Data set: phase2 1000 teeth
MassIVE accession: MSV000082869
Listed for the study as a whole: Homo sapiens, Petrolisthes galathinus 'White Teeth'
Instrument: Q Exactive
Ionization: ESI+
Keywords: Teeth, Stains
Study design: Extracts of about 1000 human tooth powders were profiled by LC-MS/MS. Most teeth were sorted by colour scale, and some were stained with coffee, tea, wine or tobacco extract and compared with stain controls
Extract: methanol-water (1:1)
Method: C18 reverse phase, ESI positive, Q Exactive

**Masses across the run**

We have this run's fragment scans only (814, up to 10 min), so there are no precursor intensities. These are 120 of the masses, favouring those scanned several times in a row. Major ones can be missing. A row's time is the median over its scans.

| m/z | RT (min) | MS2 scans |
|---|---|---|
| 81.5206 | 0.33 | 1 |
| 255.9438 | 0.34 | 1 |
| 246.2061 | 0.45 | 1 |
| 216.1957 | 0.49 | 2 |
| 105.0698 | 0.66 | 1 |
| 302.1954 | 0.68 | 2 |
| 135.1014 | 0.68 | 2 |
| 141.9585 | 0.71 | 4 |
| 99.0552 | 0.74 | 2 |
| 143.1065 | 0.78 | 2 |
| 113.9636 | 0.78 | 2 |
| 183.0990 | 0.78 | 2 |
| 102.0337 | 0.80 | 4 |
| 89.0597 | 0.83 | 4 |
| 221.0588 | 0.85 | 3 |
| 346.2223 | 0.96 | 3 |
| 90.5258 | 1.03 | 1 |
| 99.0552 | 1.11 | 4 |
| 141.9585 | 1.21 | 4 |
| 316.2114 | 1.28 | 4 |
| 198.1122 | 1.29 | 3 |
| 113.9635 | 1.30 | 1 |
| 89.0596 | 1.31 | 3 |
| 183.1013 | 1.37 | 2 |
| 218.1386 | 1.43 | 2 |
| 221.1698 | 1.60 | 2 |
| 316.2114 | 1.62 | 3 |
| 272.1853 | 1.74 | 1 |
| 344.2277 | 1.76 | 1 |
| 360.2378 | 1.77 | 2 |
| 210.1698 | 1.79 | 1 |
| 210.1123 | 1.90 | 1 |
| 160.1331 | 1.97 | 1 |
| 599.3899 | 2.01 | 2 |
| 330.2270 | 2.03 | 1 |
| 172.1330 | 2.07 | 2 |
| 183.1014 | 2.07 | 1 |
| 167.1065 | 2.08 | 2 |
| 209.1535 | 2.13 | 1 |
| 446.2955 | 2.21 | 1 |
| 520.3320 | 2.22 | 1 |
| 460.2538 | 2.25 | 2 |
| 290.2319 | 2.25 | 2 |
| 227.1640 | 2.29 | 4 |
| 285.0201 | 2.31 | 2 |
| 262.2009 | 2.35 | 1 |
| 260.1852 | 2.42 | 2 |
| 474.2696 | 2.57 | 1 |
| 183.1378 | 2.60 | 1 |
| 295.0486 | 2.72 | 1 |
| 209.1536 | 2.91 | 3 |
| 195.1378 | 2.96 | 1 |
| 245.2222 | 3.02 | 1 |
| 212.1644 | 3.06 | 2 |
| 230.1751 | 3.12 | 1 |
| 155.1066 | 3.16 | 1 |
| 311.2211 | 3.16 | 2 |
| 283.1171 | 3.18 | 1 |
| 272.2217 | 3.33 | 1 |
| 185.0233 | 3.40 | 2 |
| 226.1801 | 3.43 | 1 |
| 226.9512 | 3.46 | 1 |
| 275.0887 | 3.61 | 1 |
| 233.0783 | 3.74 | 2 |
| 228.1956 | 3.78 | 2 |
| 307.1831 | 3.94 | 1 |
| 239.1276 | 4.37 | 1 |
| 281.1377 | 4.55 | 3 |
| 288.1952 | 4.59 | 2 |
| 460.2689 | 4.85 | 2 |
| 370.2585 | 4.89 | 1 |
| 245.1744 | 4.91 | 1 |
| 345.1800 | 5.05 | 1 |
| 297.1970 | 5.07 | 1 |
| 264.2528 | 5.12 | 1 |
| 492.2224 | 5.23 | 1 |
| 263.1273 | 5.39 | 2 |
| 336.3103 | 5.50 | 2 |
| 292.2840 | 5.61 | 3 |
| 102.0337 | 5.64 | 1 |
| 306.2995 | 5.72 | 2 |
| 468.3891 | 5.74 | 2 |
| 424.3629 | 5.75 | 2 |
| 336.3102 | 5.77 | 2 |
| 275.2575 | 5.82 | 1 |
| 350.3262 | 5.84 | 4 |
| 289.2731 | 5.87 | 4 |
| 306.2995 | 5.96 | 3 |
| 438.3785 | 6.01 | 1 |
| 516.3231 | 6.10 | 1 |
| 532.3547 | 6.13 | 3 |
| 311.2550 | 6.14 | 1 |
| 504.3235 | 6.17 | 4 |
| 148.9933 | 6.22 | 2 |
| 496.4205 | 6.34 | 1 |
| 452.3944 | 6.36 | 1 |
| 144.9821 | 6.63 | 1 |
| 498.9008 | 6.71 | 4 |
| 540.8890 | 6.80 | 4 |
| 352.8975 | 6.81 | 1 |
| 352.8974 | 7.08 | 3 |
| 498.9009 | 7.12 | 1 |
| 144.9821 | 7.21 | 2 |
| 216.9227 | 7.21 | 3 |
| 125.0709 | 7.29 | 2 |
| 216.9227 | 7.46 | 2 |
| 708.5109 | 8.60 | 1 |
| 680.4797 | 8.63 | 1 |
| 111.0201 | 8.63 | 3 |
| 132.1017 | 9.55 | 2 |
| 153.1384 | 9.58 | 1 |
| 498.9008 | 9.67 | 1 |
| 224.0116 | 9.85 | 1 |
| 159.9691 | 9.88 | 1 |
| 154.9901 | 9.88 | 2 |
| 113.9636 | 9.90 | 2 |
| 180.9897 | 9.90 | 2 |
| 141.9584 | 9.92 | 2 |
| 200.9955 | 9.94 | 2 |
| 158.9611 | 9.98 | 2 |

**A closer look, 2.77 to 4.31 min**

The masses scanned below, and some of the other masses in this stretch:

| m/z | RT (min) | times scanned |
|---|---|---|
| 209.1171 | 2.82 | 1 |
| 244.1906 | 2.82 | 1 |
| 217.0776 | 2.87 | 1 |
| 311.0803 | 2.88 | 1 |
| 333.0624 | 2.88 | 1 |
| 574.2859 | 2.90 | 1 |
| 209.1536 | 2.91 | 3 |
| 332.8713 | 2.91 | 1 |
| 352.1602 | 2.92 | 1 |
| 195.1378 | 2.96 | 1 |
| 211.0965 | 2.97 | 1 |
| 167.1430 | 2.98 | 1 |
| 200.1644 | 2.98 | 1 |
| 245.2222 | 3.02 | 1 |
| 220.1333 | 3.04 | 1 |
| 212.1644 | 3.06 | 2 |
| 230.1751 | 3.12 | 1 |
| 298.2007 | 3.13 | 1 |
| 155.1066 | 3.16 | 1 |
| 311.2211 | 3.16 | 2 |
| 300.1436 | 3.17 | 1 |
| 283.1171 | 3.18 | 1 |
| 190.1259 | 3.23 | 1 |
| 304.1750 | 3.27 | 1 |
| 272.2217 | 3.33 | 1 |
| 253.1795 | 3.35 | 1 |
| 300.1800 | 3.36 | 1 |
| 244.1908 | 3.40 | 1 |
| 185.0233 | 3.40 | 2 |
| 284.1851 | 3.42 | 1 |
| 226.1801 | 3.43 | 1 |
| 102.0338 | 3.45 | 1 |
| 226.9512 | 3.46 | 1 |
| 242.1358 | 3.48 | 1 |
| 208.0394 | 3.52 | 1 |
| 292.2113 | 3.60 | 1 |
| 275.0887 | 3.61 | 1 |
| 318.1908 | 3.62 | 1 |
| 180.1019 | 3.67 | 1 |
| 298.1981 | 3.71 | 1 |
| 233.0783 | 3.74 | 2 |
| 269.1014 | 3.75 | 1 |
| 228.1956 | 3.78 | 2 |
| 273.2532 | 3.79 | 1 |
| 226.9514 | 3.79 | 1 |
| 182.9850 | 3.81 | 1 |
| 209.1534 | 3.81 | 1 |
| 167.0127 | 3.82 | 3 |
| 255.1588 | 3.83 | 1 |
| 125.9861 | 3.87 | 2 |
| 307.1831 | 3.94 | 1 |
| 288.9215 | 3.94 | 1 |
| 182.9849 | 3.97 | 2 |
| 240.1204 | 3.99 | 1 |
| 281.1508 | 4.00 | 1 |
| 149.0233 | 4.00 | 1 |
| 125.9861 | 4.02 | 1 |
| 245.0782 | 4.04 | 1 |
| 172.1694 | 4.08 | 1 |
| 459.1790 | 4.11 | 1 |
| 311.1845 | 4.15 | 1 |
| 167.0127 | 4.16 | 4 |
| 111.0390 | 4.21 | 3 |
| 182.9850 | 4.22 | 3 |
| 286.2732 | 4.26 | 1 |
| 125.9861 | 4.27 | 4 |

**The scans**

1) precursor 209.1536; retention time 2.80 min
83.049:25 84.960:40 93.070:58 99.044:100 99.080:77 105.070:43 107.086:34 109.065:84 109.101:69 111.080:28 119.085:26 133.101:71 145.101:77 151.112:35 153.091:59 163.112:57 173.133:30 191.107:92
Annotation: Ion C13H21O2+, likely [M+H]+ of C13H20O2; structure open.
Assigned peaks:
  173.133 C13H17+ loss of 2 H2O
  163.112 C11H15O+ loss of C2H6O
  153.091 C9H13O2+ loss of C4H8
  151.112 C10H15O+ loss of C3H6O
  145.101 C11H13+
  133.101 C10H13+ loss of C3H8O2
  119.085 C9H11+ loss of C4H10O2
  111.080 C7H11O+ loss of C6H10O
  109.101 C8H13+ loss of C5H8O2
  109.065 C7H9O+ loss of C6H12O
  107.086 C8H11+ loss of C5H10O2
  105.070 C8H9+ loss of C5H12O2
  99.080 C6H11O+ loss of C7H10O
  99.044 C5H7O2+ loss of C8H14
  93.070 C7H9+ loss of C6H12O2
  83.049 C5H7O+ loss of C8H14O

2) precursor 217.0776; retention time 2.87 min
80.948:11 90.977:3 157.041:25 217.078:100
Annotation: Tentative composition C13H14OP+.

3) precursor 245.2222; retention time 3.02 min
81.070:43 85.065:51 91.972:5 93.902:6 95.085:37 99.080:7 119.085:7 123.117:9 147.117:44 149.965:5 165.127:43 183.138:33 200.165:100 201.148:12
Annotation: Mass differences fit C2H7N to 200.165. By mass alone: 123.117 C9H15+, 95.085 C7H11+, 81.070 C6H9+. Candidate ion formulas, none certain: C13H29N2O2+ 0.26. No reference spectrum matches.

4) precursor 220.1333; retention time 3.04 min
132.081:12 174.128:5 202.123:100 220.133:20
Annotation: Ion C13H18NO2+, likely [M+H]+ of C13H17NO2; structure open.
Ranked candidates for C13H17NO2 [M+H]+:
  N-[4-(2-methylpropyl)phenyl]-2-oxopropanamide, CC(=O)C(=O)Nc1ccc(CC(C)C)cc1 14%
  something else 86%
Assigned peaks:
  220.133 C13H18NO2+ (precursor)
  202.123 C13H16NO+ loss of H2O
  174.128 C12H16N+ loss of CH2O2
  132.081 C9H10N+ loss of C4H8O2

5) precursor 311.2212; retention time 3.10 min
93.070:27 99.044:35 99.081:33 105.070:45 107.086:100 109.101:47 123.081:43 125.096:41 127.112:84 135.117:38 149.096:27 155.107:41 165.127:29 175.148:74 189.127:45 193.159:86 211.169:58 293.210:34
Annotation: Ion formula C18H31O4+; adduct and structure open.
Assigned peaks:
  293.210 C18H29O3+ loss of H2O
  211.169 C13H23O2+ loss of C5H8O2
  193.159 C13H21O+ loss of C5H10O3
  175.148 C13H19+ loss of C5H12O4
  165.127 C11H17O+ loss of C7H14O3
  155.107 C9H15O2+ loss of C9H16O2
  149.096 C10H13O+ loss of C8H18O3
  135.117 C10H15+ loss of C8H16O4
  127.112 C8H15O+ loss of C10H16O3
  125.096 C8H13O+ loss of C10H18O3
  123.081 C8H11O+ loss of C10H20O3
  109.101 C8H13+
  107.086 C8H11+
  105.070 C8H9+
  99.081 C6H11O+
  99.044 C5H7O2+
  93.070 C7H9+

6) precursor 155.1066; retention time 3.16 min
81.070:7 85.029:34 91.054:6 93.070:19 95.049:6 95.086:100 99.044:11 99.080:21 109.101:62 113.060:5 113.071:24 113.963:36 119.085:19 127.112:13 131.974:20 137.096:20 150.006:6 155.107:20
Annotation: Ion C9H15O2+, likely [M+H]+ of C9H14O2; structure open.
Ranked candidates for C9H14O2 [M+H]+:
  5-pent-1-enyloxolan-2-one, CCCC=CC1CCC(=O)O1 10%
  5-(3-methylbut-1-enyl)oxolan-2-one, CC(C)C=CC1CCC(=O)O1 4%
  something else 86%
Assigned peaks:
  155.107 C9H15O2+ (precursor)
  137.096 C9H13O+ loss of H2O
  127.112 C8H15O+ loss of CO
  119.085 C9H11+ loss of 2 H2O
  113.060 C6H9O2+ loss of C3H6
  109.101 C8H13+ loss of CH2O2
  99.080 C6H11O+ loss of C3H4O
  99.044 C5H7O2+ loss of C4H8
  95.086 C7H11+ loss of C2H4O2
  95.049 C6H7O+ loss of C3H8O
  93.070 C7H9+ loss of C2H6O2
  91.054 C7H7+
  85.029 C4H5O2+ loss of C5H10
  81.070 C6H9+ loss of C3H6O2

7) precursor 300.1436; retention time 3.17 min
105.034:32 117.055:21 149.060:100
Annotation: Ion C14H22NO6+, likely [M+NH4]+ of C14H18O6; structure open. Class: Benzene and substituted derivatives.
Assigned peaks:
  149.060 C9H9O2+ loss of C5H13NO4
  117.055 C5H9O3+ loss of C9H13NO3
  105.034 C7H5O+ loss of C7H17NO5

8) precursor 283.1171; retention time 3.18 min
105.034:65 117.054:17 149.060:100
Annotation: Comes out with scan 7, and together they fit one molecule, C14H18O6, as [M+NH4]+ there and [M+H]+ here. That would make the ion C14H19O6+.
Ranked candidates for C14H18O6 [M+H]+:
  2-[2-(2-methoxy-2-oxoethoxy)ethoxy]ethyl benzoate, COC(=O)COCCOCCOC(=O)c1ccccc1 8%
  2-[2-(acetyloxymethoxy)ethoxy]ethyl benzoate, CC(=O)OCOCCOCCOC(=O)c1ccccc1 5%
  something else 87%
Assigned peaks:
  149.060 C9H9O2+ loss of C5H10O4
  117.054 C5H9O3+ loss of C9H10O3
  105.034 C7H5O+ loss of C7H14O5

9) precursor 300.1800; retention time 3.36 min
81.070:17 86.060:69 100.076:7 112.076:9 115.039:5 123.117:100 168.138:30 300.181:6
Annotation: Ion formula C15H26NO5+; adduct and structure open.
Assigned peaks:
  300.181 C15H26NO5+ (precursor)
  168.138 C10H18NO+ loss of C5H8O4
  123.117 C9H15+ loss of C6H11NO5
  115.039 C5H7O3+ loss of C10H19NO2
  112.076 C6H10NO+ loss of C9H16O4
  100.076 C5H10NO+
  86.060 C4H8NO+
  81.070 C6H9+

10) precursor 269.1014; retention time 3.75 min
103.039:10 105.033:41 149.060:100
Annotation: Tentative composition C13H17O6+.
Ranked candidates for C13H16O6 [M+H]+:
  2-[2-(2-benzoyloxyethoxy)ethoxy]acetic acid, O=C(O)COCCOCCOC(=O)c1ccccc1 14%
  something else 86%
Assigned peaks:
  149.060 C9H9O2+ loss of C4H8O4
  105.033 C7H5O+ loss of C6H12O5
  103.039 C4H7O3+ loss of C9H10O3

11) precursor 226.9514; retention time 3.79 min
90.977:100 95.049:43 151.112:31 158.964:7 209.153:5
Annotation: Reads as salt cluster ion.

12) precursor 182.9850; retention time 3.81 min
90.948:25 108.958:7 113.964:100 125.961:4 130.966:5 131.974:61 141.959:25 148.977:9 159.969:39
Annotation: Reads as inorganic or metal-containing ion.

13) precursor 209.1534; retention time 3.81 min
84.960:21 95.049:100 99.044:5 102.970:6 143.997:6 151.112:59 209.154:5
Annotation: Ion C13H21O2+, likely [M+H]+ of C13H20O2; structure open.
Assigned peaks:
  209.154 C13H21O2+ (precursor)
  151.112 C10H15O+ loss of C3H6O
  99.044 C5H7O2+ loss of C8H14
  95.049 C6H7O+ loss of C7H14O

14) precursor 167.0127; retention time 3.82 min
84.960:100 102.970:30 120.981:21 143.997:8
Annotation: Reads as inorganic or metal-containing ion.

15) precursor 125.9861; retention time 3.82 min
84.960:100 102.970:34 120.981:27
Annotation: Probably not a sample metabolite as such: calcium adduct ion, CaC3H4NO2+.

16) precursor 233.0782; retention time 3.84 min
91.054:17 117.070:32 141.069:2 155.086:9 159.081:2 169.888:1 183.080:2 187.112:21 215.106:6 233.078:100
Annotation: Tentative composition C11H14NaO4+.
Assigned peaks:
  233.078 C11H14NaO4+ (precursor)
  159.081 C11H11O+
  141.069 C11H9+
  117.070 C9H9+ loss of C2H5NaO4
  91.054 C7H7+ loss of C4H7NaO4

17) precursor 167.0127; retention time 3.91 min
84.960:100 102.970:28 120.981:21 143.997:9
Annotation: Reads as inorganic or metal-containing ion.

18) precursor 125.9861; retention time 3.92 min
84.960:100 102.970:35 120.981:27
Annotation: Probably not a sample metabolite as such: calcium adduct ion, CaC3H4NO2+.

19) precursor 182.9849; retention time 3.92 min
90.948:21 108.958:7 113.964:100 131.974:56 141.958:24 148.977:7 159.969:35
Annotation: Reads as inorganic or metal-containing ion.

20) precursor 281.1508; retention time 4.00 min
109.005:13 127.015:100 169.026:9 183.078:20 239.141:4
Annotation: Tentative composition C14H26KO3+. Another ion of the same compound would help confirm this.
Assigned peaks:
  239.141 C12H24KO2+ loss of C2H2O
  183.078 C8H16KO2+ loss of C6H10O
  169.026 C6H10KO3+ loss of C8H16
  127.015 C4H8KO2+ loss of C10H18O
  109.005 C4H6KO+ loss of C10H20O2

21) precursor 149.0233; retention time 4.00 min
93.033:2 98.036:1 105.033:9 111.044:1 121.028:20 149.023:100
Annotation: Ion formula C8H5O3+; adduct and structure open.
Assigned peaks:
  149.023 C8H5O3+ (precursor)
  121.028 C7H5O2+ loss of CO
  105.033 C7H5O+ loss of CO2
  93.033 C6H5O+ loss of C2O2

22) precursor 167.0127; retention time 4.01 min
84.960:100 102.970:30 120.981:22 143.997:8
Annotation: Reads as inorganic or metal-containing ion.

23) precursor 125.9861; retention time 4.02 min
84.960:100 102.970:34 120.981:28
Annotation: Probably not a sample metabolite as such: calcium adduct ion, CaC3H4NO2+.

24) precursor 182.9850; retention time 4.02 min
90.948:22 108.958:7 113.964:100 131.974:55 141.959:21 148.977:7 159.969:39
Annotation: Probably not a sample metabolite as such: iron adduct ion, FeC5H7N2O2+.

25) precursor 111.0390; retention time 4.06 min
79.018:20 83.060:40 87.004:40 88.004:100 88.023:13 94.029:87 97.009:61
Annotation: Formula: undetermined. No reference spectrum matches.

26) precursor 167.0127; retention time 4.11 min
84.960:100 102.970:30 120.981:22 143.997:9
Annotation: Reads as inorganic or metal-containing ion.

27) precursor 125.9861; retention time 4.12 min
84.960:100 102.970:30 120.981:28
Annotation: Probably not a sample metabolite as such: calcium adduct ion, CaC3H4NO2+.

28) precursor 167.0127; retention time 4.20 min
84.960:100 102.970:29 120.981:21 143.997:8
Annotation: Reads as inorganic or metal-containing ion.

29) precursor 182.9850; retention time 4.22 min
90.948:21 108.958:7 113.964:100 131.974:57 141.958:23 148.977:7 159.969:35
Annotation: Reads as inorganic or metal-containing ion.

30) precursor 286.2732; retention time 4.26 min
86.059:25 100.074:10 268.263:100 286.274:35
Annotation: Ion C17H36NO2+, likely [M+H]+ of C17H35NO2; structure open.
Assigned peaks:
  286.274 C17H36NO2+ (precursor)
  268.263 C17H34NO+ loss of H2O

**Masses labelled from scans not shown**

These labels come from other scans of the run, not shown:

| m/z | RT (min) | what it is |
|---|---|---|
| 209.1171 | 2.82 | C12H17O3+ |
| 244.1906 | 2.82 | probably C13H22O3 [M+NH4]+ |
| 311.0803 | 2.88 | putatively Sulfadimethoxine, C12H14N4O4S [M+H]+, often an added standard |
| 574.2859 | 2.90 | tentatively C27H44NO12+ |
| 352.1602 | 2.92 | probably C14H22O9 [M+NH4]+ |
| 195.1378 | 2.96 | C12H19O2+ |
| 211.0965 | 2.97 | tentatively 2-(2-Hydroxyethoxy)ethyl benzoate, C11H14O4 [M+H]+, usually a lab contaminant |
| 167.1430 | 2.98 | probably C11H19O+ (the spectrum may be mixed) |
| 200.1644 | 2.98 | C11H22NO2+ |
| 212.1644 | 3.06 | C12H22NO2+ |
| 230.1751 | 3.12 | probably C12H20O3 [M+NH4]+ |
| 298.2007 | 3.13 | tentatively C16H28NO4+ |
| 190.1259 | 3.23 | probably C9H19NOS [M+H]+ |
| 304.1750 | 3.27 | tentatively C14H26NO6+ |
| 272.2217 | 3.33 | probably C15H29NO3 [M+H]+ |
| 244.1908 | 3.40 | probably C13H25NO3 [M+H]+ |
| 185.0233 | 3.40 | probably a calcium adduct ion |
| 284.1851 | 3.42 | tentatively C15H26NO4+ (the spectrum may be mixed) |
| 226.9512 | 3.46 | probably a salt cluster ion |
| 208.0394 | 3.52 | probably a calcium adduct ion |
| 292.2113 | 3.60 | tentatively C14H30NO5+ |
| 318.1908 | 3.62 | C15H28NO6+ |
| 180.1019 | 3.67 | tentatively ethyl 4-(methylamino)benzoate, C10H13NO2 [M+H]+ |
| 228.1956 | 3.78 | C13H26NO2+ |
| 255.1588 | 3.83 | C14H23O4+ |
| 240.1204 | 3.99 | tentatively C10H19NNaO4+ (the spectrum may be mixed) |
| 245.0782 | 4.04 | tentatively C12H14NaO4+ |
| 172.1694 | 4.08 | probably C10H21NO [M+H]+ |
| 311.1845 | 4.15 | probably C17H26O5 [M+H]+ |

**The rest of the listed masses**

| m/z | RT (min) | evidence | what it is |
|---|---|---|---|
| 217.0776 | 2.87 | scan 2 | tentatively C13H14OP+ |
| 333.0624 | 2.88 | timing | probably [M+Na]+ of the molecule that gives 311.0803 (putatively Sulfadimethoxine), often an added standard |
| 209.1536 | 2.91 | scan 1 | probably C13H20O2 [M+H]+ |
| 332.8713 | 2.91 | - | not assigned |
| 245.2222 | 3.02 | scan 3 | not assigned |
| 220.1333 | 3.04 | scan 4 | probably C13H17NO2 [M+H]+ |
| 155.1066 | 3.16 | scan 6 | probably C9H14O2 [M+H]+ |
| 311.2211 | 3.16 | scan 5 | C18H31O4+ |
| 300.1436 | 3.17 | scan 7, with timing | probably [M+NH4]+ of the molecule that gives 283.1171 (C14H18O6) |
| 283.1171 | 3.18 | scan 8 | probably C14H18O6 [M+H]+ |
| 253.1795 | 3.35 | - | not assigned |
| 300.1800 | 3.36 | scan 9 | C15H26NO5+ |
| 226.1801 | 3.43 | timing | probably [M+H-H2O]+ of the molecule that gives 244.1908 (C13H25NO3) |
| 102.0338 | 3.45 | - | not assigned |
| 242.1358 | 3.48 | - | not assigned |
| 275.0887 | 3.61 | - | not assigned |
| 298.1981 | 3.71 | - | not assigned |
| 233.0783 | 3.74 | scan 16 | tentatively C11H14NaO4+ |
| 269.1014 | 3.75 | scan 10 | tentatively C13H17O6+ |
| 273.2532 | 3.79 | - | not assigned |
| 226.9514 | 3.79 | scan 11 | probably a salt cluster ion |
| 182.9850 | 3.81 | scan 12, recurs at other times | probably an inorganic or metal-containing ion (perhaps background, or a peak's tail) |
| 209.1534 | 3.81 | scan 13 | probably C13H20O2 [M+H]+ |
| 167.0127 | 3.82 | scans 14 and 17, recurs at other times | probably an inorganic or metal-containing ion (perhaps background, or a peak's tail) |
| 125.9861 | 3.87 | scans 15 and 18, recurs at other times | probably a calcium adduct ion (perhaps background, or a peak's tail) |
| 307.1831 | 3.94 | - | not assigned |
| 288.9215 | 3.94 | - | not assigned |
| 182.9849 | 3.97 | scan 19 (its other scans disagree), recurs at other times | probably an inorganic or metal-containing ion (perhaps background, or a peak's tail) |
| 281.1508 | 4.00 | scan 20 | tentatively C14H26KO3+ |
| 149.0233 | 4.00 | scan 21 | C8H5O3+ |
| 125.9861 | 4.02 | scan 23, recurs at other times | probably a calcium adduct ion (perhaps background, or a peak's tail) |
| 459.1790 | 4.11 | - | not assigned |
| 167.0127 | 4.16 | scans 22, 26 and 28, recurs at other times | probably an inorganic or metal-containing ion (perhaps background, or a peak's tail) |
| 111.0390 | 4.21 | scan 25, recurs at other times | not assigned (perhaps background, or a peak's tail) |
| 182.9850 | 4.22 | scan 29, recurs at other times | probably an inorganic or metal-containing ion (perhaps background, or a peak's tail) |
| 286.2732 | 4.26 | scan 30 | probably C17H35NO2 [M+H]+ |
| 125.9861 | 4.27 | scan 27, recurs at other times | probably a calcium adduct ion (perhaps background, or a peak's tail) |

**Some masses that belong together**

- At 2.88 min, 2 masses probably come from one molecule, putatively Sulfadimethoxine (C12H14N4O4S), often an added standard: 311.0803 [M+H]+ and 333.0624 [M+Na]+.
- At 3.18 min, 2 masses probably come from one molecule, C14H18O6: 283.1171 [M+H]+ and 300.1436 [M+NH4]+.
- At 3.40 min, 2 masses probably come from one molecule, C13H25NO3: 244.1908 [M+H]+ and 226.1801 [M+H-H2O]+.